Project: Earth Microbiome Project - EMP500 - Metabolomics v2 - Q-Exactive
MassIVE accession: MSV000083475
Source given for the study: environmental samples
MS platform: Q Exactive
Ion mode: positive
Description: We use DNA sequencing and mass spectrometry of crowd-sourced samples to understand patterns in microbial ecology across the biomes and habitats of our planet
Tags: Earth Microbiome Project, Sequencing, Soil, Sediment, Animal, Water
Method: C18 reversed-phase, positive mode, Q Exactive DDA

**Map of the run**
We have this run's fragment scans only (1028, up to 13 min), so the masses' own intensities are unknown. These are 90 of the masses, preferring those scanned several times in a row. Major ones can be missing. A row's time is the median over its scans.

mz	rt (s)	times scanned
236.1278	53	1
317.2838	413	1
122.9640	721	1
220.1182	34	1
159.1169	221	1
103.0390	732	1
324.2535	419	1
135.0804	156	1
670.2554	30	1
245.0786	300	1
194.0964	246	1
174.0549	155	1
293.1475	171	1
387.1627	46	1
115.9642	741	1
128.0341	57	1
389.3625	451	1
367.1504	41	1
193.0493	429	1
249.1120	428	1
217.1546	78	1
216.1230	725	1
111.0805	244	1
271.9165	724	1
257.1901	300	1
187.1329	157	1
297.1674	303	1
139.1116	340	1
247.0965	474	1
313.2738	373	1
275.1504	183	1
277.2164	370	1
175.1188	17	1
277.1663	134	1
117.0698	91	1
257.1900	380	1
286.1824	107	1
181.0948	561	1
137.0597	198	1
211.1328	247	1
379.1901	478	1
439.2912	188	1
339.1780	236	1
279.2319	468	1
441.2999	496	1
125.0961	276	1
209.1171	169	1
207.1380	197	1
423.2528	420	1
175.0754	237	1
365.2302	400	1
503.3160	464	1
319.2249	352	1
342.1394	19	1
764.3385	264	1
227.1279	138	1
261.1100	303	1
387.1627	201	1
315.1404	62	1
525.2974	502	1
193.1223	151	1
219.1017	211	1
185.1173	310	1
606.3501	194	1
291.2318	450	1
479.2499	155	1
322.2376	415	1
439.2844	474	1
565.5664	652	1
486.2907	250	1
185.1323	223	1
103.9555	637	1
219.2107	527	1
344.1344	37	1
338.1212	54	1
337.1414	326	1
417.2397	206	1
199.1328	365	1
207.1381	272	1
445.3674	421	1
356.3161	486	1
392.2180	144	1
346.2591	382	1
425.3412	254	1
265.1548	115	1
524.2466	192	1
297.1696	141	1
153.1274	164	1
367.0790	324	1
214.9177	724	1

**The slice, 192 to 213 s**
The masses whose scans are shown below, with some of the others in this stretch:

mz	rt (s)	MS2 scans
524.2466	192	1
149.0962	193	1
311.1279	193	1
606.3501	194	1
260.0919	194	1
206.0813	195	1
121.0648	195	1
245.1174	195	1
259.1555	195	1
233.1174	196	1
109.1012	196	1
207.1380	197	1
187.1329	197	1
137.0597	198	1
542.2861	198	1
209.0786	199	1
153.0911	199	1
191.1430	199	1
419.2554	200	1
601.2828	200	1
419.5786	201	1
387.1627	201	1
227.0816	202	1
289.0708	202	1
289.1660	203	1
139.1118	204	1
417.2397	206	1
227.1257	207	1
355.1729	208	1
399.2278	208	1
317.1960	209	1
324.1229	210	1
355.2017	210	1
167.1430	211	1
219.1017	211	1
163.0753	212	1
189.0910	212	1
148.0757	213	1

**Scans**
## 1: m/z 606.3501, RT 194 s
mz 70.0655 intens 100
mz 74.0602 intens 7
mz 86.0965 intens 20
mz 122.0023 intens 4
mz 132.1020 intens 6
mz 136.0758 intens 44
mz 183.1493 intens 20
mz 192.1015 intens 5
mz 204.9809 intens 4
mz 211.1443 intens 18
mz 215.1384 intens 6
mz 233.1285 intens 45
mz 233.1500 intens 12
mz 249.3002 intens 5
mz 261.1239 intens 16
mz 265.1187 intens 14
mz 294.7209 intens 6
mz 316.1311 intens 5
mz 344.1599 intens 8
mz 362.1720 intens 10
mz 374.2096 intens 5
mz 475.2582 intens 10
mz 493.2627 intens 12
Likely formula C30H47N5O8 ([M+H]+, ion C30H48N5O8+). Confidence 0.98. Likely class: Polypeptides.

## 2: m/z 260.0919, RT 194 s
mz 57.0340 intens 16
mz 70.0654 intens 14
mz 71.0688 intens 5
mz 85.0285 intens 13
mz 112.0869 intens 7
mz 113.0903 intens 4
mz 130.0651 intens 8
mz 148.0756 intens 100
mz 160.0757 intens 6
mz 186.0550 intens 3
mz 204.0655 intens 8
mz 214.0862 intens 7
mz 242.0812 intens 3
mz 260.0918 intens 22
Likely formula C14H13NO4 ([M+H]+, ion C14H14NO4+). Confidence 0.71.
Structure candidates for C14H13NO4 [M+H]+, most likely first: O=C1CCC(C(=O)N2CCC(=O)c3ccccc32)O1 (in silico) (0.10); not listed (0.90)

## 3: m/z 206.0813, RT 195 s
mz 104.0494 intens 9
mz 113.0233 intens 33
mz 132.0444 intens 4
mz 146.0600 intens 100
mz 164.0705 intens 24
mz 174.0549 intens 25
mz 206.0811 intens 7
Ion formula C11H12NO3+; adduct and structure open. Confidence 1.00.

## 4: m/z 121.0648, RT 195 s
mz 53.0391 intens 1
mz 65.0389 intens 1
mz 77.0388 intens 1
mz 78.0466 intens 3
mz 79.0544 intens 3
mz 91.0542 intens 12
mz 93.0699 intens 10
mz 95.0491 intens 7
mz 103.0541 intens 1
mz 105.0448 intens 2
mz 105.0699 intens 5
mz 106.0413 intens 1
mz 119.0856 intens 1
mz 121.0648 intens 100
Ion formula C8H9O+; adduct and structure open. Confidence 1.00. Likely class: Benzene and substituted derivatives.

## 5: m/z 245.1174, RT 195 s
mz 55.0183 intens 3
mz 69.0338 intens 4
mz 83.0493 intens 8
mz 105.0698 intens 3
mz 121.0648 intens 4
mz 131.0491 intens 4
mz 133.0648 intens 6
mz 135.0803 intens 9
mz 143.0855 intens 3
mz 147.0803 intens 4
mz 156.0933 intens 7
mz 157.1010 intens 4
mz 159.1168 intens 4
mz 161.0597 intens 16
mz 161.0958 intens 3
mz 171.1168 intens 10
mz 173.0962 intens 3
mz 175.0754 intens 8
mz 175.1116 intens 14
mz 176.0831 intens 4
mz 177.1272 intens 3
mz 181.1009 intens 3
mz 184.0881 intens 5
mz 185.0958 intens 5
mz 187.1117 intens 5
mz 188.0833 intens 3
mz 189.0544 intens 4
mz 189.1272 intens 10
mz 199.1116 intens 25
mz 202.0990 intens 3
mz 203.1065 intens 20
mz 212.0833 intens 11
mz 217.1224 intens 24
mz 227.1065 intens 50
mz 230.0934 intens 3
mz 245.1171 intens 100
Ion formula C15H17O3+; adduct and structure open. Confidence 1.00. Likely class: Prenol lipids.

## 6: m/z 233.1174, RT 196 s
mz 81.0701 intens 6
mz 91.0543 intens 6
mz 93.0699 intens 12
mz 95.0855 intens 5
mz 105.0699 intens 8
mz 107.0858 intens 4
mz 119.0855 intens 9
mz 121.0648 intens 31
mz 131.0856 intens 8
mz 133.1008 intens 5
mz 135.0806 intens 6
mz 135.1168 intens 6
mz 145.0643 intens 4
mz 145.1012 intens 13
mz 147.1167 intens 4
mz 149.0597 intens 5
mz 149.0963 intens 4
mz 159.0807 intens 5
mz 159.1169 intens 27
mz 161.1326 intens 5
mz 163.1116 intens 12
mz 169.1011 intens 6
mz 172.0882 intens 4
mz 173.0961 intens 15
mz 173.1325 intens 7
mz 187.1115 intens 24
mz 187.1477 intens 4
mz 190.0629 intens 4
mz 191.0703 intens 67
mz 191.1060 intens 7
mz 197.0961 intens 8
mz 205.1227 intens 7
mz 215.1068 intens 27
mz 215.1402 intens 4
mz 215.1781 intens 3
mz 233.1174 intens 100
Ion formula C14H17O3+; adduct and structure open. Confidence 1.00.

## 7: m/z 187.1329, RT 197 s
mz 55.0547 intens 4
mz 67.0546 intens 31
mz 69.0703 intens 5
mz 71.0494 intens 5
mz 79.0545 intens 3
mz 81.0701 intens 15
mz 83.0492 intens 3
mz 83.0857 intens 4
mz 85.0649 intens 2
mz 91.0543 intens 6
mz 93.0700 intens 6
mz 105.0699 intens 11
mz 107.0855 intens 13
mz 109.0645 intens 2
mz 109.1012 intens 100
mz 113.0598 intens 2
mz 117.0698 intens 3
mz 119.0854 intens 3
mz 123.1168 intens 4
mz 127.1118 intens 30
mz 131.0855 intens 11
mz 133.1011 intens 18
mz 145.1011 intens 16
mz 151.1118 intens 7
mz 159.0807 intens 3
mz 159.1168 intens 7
Ion formula C10H19O3+; adduct and structure open. Confidence 1.00.

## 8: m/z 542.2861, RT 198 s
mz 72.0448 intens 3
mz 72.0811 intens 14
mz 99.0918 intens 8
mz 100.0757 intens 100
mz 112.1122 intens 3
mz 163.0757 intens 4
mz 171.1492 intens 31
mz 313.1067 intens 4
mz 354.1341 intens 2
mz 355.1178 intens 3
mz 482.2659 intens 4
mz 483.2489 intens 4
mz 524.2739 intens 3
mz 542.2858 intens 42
Likely formula C29H39N3O7 ([M+H]+, ion C29H40N3O7+). Confidence 0.86.

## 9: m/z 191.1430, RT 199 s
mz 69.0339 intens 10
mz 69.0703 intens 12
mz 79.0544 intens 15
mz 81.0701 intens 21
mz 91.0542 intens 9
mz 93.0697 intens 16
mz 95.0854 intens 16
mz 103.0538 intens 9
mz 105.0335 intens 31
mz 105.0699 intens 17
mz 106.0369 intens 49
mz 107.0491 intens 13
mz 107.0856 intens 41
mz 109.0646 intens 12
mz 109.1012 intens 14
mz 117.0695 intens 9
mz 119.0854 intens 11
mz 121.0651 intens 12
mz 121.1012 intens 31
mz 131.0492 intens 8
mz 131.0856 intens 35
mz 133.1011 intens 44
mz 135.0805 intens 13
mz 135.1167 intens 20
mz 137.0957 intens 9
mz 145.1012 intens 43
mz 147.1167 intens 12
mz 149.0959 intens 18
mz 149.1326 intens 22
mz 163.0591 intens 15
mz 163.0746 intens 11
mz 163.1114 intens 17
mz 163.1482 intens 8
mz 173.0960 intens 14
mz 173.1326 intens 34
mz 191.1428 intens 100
Ion formula C13H19O+; adduct and structure open. Confidence 1.00.

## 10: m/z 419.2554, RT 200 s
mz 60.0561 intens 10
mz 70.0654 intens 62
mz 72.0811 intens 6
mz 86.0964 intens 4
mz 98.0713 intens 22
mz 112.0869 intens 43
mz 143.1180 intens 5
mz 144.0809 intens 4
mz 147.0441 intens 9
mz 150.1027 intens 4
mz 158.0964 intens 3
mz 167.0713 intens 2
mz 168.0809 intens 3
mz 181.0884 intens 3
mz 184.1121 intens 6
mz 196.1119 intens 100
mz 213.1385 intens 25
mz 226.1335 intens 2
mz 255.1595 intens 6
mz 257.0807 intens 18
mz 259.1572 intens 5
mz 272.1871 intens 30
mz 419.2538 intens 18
Likely formula C24H30N6O ([M+H]+, ion C24H31N6O+). Confidence 0.71.

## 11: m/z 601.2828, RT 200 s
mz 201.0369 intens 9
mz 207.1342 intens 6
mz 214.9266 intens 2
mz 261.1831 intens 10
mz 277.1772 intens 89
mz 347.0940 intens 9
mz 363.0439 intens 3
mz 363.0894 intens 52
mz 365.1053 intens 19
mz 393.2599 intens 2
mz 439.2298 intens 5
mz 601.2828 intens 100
Ion formula probably C27H46NaO13+. Confidence 0.75.

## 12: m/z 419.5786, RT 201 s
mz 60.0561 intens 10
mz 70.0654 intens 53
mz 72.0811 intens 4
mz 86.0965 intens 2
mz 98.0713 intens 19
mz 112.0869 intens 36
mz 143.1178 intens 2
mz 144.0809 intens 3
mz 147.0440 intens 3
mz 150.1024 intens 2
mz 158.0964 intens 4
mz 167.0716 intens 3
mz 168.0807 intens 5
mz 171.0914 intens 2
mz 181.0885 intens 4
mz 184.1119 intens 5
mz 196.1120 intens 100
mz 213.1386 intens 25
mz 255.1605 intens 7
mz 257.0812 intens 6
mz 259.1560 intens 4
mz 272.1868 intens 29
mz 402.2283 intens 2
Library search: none. No confident formula. Low-mass fragments fit 112.0869 C5H10N3+, 98.0713 C4H8N3+, 70.0654 C4H8N+. Commonly read as 70.0654 (proline immonium), though other structures fit.

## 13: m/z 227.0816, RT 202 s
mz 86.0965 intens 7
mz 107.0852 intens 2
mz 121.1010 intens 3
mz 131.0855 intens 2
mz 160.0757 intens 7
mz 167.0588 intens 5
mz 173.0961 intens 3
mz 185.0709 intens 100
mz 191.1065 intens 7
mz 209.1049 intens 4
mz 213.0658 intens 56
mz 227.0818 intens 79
Likely formula C13H10N2O2 ([M+H]+, ion C13H11N2O2+). Confidence 0.98.
Structure candidates for C13H10N2O2 [M+H]+, most likely first: methyl 9H-pyrido[3,4-b]indole-3-carboxylate, COC(=O)c1cc2c(cn1)[nH]c1ccccc12 (0.42); COC(=O)c1nccc2c1[nH]c1ccccc12 (0.16); methyl 1H-benzo[f]benzimidazole-2-carboxylate, COC(=O)c1nc2cc3ccccc3cc2[nH]1 (0.04); not listed (0.38)

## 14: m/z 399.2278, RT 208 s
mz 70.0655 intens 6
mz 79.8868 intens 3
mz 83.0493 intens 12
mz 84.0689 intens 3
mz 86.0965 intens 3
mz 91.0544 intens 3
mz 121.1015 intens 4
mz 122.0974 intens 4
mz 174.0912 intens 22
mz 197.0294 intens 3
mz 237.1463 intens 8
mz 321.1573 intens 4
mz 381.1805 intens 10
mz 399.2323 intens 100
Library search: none. No confident formula. Low-mass fragments fit 121.1015 C9H13+, 91.0544 C7H7+, 86.0965 C5H12N+, 83.0493 C5H7O+, 70.0655 C4H8N+. Commonly read as 70.0655 (proline immonium), though other structures fit.

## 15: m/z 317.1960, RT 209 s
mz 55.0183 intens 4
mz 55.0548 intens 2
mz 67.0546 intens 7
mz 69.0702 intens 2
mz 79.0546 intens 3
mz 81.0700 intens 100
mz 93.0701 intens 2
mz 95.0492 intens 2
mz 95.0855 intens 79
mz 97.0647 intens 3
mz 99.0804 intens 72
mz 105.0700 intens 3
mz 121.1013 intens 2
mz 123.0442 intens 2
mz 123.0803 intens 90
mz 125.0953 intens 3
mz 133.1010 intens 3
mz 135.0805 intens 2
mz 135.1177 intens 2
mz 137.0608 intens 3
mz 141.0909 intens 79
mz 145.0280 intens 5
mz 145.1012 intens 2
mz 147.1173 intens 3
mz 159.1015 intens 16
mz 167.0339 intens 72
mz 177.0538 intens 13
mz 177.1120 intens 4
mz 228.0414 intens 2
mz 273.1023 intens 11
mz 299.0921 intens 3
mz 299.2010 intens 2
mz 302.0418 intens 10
Ion formula C16H29O6+; adduct and structure open. Confidence 1.00.

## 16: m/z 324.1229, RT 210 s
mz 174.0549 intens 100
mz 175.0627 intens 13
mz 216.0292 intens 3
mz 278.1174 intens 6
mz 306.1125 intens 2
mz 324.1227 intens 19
Ion formula C19H18NO4+; adduct and structure open. Confidence 0.99.

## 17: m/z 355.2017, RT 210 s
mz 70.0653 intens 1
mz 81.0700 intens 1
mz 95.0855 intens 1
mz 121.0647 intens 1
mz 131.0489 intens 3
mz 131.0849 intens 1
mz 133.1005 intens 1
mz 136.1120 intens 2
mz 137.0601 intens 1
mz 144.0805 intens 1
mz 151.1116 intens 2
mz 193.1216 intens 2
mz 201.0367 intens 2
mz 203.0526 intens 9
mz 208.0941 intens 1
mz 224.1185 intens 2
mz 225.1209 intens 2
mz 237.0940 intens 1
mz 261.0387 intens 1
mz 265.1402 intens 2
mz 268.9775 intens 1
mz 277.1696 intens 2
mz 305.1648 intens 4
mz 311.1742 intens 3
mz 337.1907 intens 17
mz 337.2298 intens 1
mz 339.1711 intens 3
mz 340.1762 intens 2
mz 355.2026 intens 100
Ion formula C21H27N2O3+; adduct and structure open. Confidence 0.94.

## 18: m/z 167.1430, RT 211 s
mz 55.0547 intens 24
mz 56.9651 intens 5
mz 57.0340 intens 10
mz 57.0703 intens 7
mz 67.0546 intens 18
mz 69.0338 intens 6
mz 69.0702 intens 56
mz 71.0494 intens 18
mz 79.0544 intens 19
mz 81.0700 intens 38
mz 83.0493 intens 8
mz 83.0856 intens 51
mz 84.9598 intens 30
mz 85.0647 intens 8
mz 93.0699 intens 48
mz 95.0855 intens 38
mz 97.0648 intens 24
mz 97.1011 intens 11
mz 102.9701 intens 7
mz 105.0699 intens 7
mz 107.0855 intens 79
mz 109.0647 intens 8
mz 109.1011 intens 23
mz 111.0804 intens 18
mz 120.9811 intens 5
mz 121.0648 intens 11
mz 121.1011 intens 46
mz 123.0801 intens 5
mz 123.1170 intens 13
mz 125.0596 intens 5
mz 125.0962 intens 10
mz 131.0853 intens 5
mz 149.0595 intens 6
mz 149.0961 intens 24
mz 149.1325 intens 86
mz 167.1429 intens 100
Ion formula C11H19O+; adduct and structure open. Confidence 1.00.

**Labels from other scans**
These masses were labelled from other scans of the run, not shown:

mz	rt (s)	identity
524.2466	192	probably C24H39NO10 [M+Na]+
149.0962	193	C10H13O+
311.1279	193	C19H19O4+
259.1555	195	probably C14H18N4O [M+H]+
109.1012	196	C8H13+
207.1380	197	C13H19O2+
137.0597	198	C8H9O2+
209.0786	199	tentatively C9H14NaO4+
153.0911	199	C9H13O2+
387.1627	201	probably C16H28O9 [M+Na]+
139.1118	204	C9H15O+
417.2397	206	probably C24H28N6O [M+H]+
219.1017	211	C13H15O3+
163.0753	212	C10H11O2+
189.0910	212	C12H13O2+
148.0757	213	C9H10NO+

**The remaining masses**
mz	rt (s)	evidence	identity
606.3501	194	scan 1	probably C30H47N5O8 [M+H]+
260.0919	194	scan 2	probably C14H13NO4 [M+H]+
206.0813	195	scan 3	C11H12NO3+
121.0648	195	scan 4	C8H9O+
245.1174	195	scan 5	C15H17O3+
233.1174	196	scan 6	C14H17O3+
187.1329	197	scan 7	C10H19O3+
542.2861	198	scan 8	probably C29H39N3O7 [M+H]+
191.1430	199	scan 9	C13H19O+
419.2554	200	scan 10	probably C24H30N6O [M+H]+
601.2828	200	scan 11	tentatively C27H46NaO13+
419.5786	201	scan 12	no label
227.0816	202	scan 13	probably C13H10N2O2 [M+H]+
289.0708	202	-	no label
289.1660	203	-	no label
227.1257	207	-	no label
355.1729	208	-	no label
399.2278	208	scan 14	no label
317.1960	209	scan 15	C16H29O6+
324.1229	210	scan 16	C19H18NO4+
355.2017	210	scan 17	C21H27N2O3+
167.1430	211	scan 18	C11H19O+